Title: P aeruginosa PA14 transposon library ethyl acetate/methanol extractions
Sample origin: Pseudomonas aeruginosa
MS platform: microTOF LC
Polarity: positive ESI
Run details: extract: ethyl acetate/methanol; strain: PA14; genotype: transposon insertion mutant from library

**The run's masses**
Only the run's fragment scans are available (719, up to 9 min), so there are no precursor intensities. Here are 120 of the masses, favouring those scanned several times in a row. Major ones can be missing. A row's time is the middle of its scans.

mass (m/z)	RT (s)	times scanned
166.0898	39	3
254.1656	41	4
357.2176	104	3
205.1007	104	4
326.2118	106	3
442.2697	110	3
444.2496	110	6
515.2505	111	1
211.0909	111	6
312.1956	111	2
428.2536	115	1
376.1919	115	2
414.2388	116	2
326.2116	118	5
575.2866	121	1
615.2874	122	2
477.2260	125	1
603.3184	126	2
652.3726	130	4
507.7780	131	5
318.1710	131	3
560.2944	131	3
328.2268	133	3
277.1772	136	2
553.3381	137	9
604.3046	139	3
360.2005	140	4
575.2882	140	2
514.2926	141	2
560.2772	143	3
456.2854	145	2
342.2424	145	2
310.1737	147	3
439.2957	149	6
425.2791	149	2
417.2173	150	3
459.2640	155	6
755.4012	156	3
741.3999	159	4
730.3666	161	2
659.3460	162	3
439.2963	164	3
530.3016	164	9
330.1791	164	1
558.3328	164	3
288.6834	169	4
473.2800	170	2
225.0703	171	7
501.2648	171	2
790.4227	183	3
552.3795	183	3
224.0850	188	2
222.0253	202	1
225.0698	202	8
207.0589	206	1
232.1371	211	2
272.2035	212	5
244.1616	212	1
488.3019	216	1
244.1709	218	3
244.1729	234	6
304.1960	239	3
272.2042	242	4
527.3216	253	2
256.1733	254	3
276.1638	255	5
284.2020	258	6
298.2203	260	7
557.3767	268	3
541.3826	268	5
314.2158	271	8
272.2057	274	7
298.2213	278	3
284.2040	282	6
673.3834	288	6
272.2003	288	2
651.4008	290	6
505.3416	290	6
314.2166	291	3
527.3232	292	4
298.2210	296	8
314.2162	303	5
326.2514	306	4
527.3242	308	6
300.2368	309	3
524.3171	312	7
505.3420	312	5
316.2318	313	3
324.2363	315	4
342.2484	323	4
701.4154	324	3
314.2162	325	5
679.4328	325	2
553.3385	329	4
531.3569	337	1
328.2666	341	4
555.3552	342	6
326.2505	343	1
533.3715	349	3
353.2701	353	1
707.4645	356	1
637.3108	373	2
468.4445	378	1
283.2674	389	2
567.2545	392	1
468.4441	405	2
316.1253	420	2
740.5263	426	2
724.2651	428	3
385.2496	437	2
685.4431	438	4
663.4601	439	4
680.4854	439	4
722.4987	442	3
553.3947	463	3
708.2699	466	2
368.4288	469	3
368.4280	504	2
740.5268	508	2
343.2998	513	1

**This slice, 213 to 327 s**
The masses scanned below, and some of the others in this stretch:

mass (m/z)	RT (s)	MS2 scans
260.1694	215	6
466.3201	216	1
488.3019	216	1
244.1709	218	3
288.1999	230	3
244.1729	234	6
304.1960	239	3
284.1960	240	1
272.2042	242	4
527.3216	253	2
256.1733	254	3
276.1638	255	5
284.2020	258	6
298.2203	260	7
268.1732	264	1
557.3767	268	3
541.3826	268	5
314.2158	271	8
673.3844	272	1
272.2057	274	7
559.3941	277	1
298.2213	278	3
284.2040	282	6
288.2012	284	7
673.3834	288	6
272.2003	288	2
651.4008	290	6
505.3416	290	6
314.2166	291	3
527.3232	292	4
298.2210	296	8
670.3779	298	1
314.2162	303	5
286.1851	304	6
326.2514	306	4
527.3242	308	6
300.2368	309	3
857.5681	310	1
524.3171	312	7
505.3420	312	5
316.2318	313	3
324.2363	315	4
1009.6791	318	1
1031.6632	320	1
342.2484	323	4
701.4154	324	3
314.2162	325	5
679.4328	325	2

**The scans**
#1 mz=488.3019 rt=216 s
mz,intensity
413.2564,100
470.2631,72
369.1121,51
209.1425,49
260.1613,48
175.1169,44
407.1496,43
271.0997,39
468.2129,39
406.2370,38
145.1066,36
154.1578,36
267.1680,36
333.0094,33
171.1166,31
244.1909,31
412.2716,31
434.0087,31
Best ion formula, uncertain: C26H43NNaO6+. This scan alone may not settle the call. (p = 0.74).
Peak formulas, by exact mass: 154.1578 C10H20N+; 171.1166 C13H15+; 244.1909 C13H26NO3+; 260.1613 C14H23NNaO2+

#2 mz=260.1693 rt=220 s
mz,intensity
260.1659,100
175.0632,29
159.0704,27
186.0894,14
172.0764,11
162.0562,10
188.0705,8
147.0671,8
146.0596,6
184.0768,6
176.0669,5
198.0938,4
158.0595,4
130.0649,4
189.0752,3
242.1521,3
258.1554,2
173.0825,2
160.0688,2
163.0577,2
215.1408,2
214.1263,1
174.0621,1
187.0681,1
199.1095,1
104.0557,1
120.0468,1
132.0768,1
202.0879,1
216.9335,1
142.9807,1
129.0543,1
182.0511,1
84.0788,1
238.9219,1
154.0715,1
Likely calcium adduct ion: CaC15H26N+. (p = 0.70)

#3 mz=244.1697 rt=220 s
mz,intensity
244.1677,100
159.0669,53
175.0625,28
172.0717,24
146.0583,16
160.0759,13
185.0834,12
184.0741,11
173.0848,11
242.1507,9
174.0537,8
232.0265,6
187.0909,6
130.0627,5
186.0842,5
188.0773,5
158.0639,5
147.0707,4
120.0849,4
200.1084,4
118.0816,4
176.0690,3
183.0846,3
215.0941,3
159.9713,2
HHQ, CCCCCCCc1cc(=O)c2ccccc2[nH]1; C16H21NO, [M+H]+. No standard was run.

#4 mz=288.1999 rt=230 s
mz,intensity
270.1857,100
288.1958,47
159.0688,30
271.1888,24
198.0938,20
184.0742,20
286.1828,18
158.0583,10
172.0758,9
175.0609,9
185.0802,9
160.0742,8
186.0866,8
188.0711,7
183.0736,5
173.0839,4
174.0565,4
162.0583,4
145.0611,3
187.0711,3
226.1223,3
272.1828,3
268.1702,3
Best ion formula, uncertain: C18H26NO2+. This scan alone may not settle the call. (p = 0.69).
Peak formulas, by exact mass: 158.0583 C10H8NO+ (C8H18O lost); 172.0758 C11H10NO+ (C7H16O lost); 174.0565 C10H8NO2+ (C8H18 lost); 188.0711 C11H10NO2+ (C7H16 lost); 270.1857 C18H24NO+ (H2O lost); 288.1958 C18H26NO2+ precursor

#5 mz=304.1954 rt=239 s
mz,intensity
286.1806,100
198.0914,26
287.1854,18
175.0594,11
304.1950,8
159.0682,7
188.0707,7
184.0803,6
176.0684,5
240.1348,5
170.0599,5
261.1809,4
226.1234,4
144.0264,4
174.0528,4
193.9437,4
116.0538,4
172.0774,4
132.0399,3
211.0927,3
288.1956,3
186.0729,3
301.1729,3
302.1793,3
Likely calcium adduct ion: CaC17H30NO+. (p = 0.57)

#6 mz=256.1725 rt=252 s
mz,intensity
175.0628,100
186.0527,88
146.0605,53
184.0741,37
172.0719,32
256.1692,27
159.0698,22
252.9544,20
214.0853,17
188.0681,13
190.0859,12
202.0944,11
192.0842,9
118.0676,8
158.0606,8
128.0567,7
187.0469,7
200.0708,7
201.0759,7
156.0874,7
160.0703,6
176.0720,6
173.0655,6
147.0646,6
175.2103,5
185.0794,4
Likely calcium adduct ion: CaC13H28O2+. (p = 0.89)

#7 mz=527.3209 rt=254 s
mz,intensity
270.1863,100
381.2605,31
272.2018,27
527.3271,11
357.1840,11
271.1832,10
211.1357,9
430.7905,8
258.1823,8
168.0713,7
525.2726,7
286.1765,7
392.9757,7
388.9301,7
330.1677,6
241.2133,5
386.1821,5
Best ion formula, uncertain: C26H48NaO9+. Some main peaks are unassigned, so the spectrum may be mixed.

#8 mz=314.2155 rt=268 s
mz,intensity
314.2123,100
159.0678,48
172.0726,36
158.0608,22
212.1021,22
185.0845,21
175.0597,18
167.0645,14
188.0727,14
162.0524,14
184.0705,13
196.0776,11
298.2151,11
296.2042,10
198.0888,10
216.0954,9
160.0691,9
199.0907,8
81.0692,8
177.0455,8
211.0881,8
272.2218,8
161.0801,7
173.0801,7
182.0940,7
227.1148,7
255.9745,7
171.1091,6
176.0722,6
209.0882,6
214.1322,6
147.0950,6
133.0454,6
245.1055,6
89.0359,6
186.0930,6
Best ion formula, uncertain: C20H28NO2+. This scan alone may not settle the call.

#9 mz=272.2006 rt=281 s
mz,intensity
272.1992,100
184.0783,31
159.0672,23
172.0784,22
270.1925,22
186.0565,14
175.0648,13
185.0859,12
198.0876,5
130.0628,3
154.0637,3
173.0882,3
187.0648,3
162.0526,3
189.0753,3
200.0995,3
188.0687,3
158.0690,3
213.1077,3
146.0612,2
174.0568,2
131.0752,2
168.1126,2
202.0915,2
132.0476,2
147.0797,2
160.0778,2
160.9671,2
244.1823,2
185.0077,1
Likely formula C18H25NO ([M+H]+, ion C18H26NO+).

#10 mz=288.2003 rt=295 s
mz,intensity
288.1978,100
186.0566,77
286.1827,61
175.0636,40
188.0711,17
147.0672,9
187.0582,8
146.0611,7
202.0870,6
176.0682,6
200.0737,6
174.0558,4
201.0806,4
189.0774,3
Likely calcium adduct ion: CaC17H30N+. (p = 0.56)

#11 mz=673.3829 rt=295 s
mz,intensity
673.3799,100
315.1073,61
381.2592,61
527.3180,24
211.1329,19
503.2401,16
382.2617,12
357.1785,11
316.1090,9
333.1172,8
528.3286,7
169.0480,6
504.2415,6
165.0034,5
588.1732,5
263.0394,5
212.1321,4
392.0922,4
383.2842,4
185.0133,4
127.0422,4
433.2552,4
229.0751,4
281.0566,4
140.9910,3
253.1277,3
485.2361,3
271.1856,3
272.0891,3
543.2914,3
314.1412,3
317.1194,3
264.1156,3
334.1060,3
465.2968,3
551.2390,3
Tentatively Rha-Rha-C10-C10, CCCCCCCC(CC(=O)O)OC(=O)CC(CCCCCCC)OC1OC(C)C(O)C(O)C1OC1OC(C)C(O)C(O)C1O or a related isomer (C32H58O13, [M+Na]+). (p = 0.63). Class: Fatty Acyls.
Peak formulas, by exact mass: 165.0034 C4H5O7+; 253.1277 C10H21O7+; 271.1856 C13H28NaO4+; 433.2552 C23H38NaO6+; 485.2361 C22H38NaO10+ (C10H20O3 lost); 503.2401 C22H40NaO11+ (C10H18O2 lost); 527.3180 C26H48NaO9+ (C6H10O4 lost); 673.3799 C32H58NaO13+ precursor

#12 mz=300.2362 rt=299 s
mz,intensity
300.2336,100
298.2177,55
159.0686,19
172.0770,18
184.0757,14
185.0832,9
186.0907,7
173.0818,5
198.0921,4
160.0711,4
Composition C20H30NO+; not identified further.

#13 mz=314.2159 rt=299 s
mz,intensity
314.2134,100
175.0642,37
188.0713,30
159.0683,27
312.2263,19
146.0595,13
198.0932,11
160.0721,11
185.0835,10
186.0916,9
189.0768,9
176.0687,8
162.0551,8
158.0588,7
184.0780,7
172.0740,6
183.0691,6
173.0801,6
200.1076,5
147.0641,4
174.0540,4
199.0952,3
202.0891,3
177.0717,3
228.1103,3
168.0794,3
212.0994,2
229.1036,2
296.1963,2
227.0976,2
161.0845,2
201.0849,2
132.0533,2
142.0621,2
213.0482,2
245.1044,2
Best ion formula, uncertain: C20H28NO2+. (p = 0.74).
Peak formulas, by exact mass: 146.0595 C9H8NO+ (C11H20O lost); 158.0588 C10H8NO+ (C10H20O lost); 162.0551 C9H8NO2+ (C11H20 lost); 168.0794 C12H10N+ (C8H18O2 lost); 172.0740 C11H10NO+ (C9H18O lost); 174.0540 C10H8NO2+ (C10H20 lost); 186.0916 C12H12NO+ (C8H16O lost); 188.0713 C11H10NO2+ (C9H18 lost); 198.0932 C13H12NO+ (C7H16O lost); 200.1076 C13H14NO+ (C7H14O lost); 314.2134 C20H28NO2+ precursor
Candidates for C20H27NO2 [M+H]+, with the chance of each: 1-hydroxy-2-[(Z)-undec-4-enyl]quinolin-4-one, CCCCCCC=CCCCc1cc(=O)c2ccccc2n1O (0.07); 1-methoxy-3-methyl-2-[(E)-non-2-enyl]quinolin-4-one, CCCCCCC=CCc1c(C)c(=O)c2ccccc2n1OC (0.05); not listed (0.88)

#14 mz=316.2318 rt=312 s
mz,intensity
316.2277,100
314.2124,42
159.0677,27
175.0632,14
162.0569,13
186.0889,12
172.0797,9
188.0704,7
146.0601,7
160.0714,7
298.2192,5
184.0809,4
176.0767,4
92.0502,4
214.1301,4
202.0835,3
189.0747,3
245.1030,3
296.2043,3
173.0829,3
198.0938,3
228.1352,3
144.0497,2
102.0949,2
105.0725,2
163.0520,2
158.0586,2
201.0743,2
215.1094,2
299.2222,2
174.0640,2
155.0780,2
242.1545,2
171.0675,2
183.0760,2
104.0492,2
Likely formula C20H29NO2 ([M+H]+, ion C20H30NO2+).

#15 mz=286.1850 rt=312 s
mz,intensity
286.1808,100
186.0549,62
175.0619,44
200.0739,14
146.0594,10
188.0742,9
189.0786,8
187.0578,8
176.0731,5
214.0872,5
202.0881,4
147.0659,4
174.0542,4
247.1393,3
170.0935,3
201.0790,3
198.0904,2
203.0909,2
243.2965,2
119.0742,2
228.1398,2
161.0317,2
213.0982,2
Likely calcium adduct ion: CaC17H28N+. (p = 0.81)

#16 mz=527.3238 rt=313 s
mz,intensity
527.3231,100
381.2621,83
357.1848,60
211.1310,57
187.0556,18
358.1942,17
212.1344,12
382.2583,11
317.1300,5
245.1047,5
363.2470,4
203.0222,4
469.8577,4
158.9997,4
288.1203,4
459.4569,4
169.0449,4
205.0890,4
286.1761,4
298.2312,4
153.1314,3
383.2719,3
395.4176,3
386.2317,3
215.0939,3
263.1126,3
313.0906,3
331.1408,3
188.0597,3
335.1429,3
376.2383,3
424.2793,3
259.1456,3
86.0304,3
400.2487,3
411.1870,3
[M+Na]+ of C26H48O9; probably Rha-C10-C10, CCCCCCCC(CC(=O)O)OC(=O)CC(CCCCCCC)OC1OC(C)C(O)C(O)C1O or a near isomer. (p = 0.78).
Peak formulas, by exact mass: 245.1047 C11H17O6+; 357.1848 C16H30NaO7+ (C10H18O2 lost); 363.2470 C20H36NaO4+ (C6H12O5 lost); 381.2621 C20H38NaO5+ (C6H10O4 lost); 527.3231 C26H48NaO9+ precursor

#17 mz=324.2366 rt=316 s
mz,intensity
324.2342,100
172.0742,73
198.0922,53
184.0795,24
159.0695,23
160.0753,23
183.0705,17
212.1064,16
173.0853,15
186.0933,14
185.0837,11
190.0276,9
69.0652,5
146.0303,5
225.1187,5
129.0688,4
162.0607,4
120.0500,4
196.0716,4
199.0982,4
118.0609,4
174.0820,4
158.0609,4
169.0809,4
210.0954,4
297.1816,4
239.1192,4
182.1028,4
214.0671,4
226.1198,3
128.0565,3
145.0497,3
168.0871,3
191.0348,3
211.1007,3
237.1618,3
Best ion formula, uncertain: C22H30NO+. (p = 0.75).
Peak formulas, by exact mass: 129.0688 C10H9+ (C12H21NO lost); 158.0609 C10H8NO+ (C12H22 lost); 160.0753 C10H10NO+ (C12H20 lost); 172.0742 C11H10NO+ (C11H20 lost); 186.0933 C12H12NO+ (C10H18 lost); 198.0922 C13H12NO+ (C9H18 lost); 212.1064 C14H14NO+ (C8H16 lost); 237.1618 C18H21+ (C4H9NO lost); 324.2342 C22H30NO+ precursor

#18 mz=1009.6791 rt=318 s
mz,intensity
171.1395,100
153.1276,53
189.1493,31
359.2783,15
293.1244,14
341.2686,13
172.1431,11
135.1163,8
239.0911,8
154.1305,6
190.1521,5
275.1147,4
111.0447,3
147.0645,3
Tentatively Rha-C10-C10, CCCCCCCC(CC(=O)O)OC(=O)CC(CCCCCCC)OC1OC(C)C(O)C(O)C1O or a related isomer (C26H48O9, [2M+H]+). This ion alone may not settle the call. (p = 0.56).
Peak formulas, by exact mass: 135.1163 C10H15+; 153.1276 C10H17O+; 171.1395 C10H19O2+; 189.1493 C10H21O3+; 239.0911 C12H15O5+; 275.1147 C12H19O7+; 293.1244 C12H21O8+; 341.2686 C20H37O4+; 359.2783 C20H39O5+

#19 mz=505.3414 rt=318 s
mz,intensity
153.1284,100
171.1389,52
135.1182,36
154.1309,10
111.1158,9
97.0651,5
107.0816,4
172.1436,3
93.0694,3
Comes out with scan 16, and together they fit one molecule, C26H48O9, as [M+Na]+ there and [M+H]+ here. [M+H]+ of C26H48O9; probably Rha-C10-C10, CCCCCCCC(CC(=O)O)OC(=O)CC(CCCCCCC)OC1OC(C)C(O)C(O)C1O or a near isomer. (p = 0.80). Class: Fatty Acyls.
Peak formulas, by exact mass: 97.0651 C6H9O+; 111.1158 C8H15+; 135.1182 C10H15+; 153.1284 C10H17O+; 171.1389 C10H19O2+

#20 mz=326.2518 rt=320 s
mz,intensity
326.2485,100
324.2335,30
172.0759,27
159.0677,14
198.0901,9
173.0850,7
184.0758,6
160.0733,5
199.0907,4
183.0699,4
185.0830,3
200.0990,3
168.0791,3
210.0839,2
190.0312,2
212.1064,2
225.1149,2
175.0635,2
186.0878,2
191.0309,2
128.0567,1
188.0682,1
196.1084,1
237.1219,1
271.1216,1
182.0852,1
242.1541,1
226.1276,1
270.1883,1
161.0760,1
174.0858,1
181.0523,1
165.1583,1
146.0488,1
Likely formula C22H31NO ([M+H]+, ion C22H32NO+). (p = 0.90). Class: Quinolines and derivatives.
Peak formulas, by exact mass: 168.0791 C12H10N+ (C10H22O lost); 172.0759 C11H10NO+ (C11H22 lost); 184.0758 C12H10NO+ (C10H22 lost); 198.0901 C13H12NO+ (C9H20 lost); 212.1064 C14H14NO+ (C8H18 lost); 242.1541 C16H20NO+ (C6H12 lost); 326.2485 C22H32NO+ precursor

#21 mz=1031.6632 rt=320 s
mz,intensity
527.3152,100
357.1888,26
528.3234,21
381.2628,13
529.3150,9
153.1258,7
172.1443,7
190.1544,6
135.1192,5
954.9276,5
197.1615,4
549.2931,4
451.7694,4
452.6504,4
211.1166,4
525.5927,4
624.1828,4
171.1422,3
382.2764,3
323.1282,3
Comes out with scan 18, and together they fit one molecule, C26H48O9, as [2M+H]+ there and [2M+Na]+ here. The ion is then C52H96NaO18+.

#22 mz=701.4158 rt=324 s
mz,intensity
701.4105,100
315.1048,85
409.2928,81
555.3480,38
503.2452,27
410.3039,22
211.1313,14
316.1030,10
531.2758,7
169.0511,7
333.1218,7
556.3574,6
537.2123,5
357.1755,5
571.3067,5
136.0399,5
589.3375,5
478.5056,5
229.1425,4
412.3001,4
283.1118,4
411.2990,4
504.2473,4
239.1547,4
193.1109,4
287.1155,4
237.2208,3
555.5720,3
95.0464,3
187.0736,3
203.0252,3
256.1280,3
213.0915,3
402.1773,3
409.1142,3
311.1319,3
Tentatively CCCCCCCCCC(CC(=O)O)OC(=O)CC(CCCCCCC)OC1OC(C)C(O)C(O)C1OC1OC(C)C(O)C(O)C1O or a related isomer (C34H62O13, [M+Na]+). (p = 0.52).
Peak formulas, by exact mass: 169.0511 C8H9O4+; 287.1155 C13H19O7+; 357.1755 C14H29O10+; 555.3480 C28H52NaO9+ (C6H10O4 lost); 571.3067 C27H48NaO11+ (C7H14O2 lost); 701.4105 C34H62NaO13+ precursor
Candidates for C34H62O13 [M+Na]+, with the chance of each: CCCCCCCCCC(CC(=O)O)OC(=O)CC(CCCCCCC)OC1OC(C)C(O)C(O)C1OC1OC(C)C(O)C(O)C1O (0.38); not listed (0.62)

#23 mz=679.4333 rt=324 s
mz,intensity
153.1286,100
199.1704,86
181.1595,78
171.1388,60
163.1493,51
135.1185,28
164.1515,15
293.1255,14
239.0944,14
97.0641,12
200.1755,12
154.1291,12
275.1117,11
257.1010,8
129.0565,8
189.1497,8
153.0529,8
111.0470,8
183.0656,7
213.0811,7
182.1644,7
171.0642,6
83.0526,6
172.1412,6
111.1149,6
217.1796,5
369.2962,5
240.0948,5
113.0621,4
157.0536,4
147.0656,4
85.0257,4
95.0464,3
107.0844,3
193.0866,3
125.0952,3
Elutes with scan 22, and together they fit one molecule, C34H62O13, as [M+Na]+ there and [M+H]+ here. Without that clue: Tentatively CCCCCCCCCC(CC(=O)OC(CCCCCCC)CC(=O)O)OC1OC(C)C(O)C(O)C1OC1OC(C)C(O)C(O)C1O or a related isomer (C34H62O13, [M+H]+). (p = 0.52). Class: Fatty Acyls.
Peak formulas, by exact mass: 97.0641 C6H9O+; 111.1149 C8H15+; 129.0565 C6H9O3+; 135.1185 C10H15+; 147.0656 C6H11O4+; 153.0529 C8H9O3+; 153.1286 C10H17O+; 163.1493 C12H19+; 171.0642 C8H11O4+; 171.1388 C10H19O2+; 181.1595 C12H21O+; 183.0656 C9H11O4+; 189.1497 C10H21O3+; 199.1704 C12H23O2+; 217.1796 C12H25O3+; 257.1010 C12H17O6+; 275.1117 C12H19O7+; 293.1255 C12H21O8+; 369.2962 C22H41O4+
Candidates for C34H62O13 [M+H]+, with the chance of each: CCCCCCCCCC(CC(=O)OC(CCCCCCC)CC(=O)O)OC1OC(C)C(O)C(O)C1OC1OC(C)C(O)C(O)C1O (0.18); CCCCCCCCCC(CC(=O)O)OC(=O)CC(CCCCCCC)OC1OC(C)C(O)C(O)C1OC1OC(C)C(O)C(O)C1O (0.14); not listed (0.68)

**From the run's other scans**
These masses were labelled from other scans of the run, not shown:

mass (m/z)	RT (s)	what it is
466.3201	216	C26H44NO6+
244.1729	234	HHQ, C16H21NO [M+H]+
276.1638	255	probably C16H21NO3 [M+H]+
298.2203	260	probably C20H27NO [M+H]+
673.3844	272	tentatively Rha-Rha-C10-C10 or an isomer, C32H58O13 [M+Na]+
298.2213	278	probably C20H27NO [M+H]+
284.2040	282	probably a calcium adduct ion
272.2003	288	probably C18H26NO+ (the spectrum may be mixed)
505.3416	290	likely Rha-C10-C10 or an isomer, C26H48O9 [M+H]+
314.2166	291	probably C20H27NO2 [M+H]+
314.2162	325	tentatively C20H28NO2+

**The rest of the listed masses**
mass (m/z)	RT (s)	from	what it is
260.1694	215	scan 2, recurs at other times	probably a calcium adduct ion (perhaps background, or a peak's tail)
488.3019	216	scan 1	tentatively C26H43NNaO6+
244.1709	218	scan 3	likely HHQ, C16H21NO [M+H]+
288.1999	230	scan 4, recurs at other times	tentatively C18H26NO2+ (perhaps background, or a peak's tail)
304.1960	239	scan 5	probably a calcium adduct ion
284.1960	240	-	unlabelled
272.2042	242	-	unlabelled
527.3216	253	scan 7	tentatively C26H48NaO9+ (the spectrum may be mixed)
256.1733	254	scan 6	probably a calcium adduct ion
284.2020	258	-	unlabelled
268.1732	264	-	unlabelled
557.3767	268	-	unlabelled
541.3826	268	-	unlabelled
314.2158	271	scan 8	tentatively C20H28NO2+
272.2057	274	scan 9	probably C18H25NO [M+H]+
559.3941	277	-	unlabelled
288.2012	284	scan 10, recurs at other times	probably a calcium adduct ion (perhaps background, or a peak's tail)
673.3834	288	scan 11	tentatively Rha-Rha-C10-C10 or an isomer, C32H58O13 [M+Na]+
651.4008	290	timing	probably [M+H]+ of the molecule that gives 673.3834 (tentatively Rha-Rha-C10-C10 or an isomer)
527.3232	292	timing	probably [M+Na]+ of the molecule that gives 505.3416 (likely Rha-C10-C10 or an isomer)
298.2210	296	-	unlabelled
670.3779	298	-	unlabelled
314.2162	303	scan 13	tentatively C20H28NO2+
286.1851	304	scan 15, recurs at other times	probably a calcium adduct ion (perhaps background, or a peak's tail)
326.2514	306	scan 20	probably C22H31NO [M+H]+
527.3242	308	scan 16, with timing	probably [M+Na]+ of the molecule that gives 505.3420 (likely Rha-C10-C10 or an isomer)
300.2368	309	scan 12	probably C20H30NO+
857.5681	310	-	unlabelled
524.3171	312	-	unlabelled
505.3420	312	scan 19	likely Rha-C10-C10 or an isomer, C26H48O9 [M+H]+
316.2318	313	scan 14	probably C20H29NO2 [M+H]+
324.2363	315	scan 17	tentatively C22H30NO+
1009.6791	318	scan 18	tentatively Rha-C10-C10 or an isomer, C26H48O9 [2M+H]+
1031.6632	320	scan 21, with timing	probably [2M+Na]+ of the molecule that gives 1009.6791 (tentatively Rha-C10-C10 or an isomer)
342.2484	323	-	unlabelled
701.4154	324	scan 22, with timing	tentatively CCCCCCCCCC(CC(=O)O)OC(=O)CC(CCCCCCC)OC1OC(C)C(O)C(O)C1OC1OC(C)C(O)C(O)C1O or an isomer, C34H62O13 [M+Na]+, though it may just be [M+Na]+ of the molecule that gives 679.4328 (C34H62O13)
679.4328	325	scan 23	tentatively CCCCCCCCCC(CC(=O)OC(CCCCCCC)CC(=O)O)OC1OC(C)C(O)C(O)C1OC1OC(C)C(O)C(O)C1O or an isomer, C34H62O13 [M+H]+

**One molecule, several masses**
- At 288 s, 2 masses probably come from one molecule, tentatively Rha-Rha-C10-C10 or an isomer (C32H58O13): 673.3834 [M+Na]+ and 651.4008 [M+H]+.
- At 290 s, 2 masses probably come from one molecule, likely Rha-C10-C10 or an isomer (C26H48O9): 505.3416 [M+H]+ and 527.3232 [M+Na]+.
- At 312 s, 2 masses probably come from one molecule, likely Rha-C10-C10 or an isomer (C26H48O9): 505.3420 [M+H]+ and 527.3242 [M+Na]+.
- At 318 s, 2 masses probably come from one molecule, tentatively Rha-C10-C10 or an isomer (C26H48O9): 1009.6791 [2M+H]+ and 1031.6632 [2M+Na]+.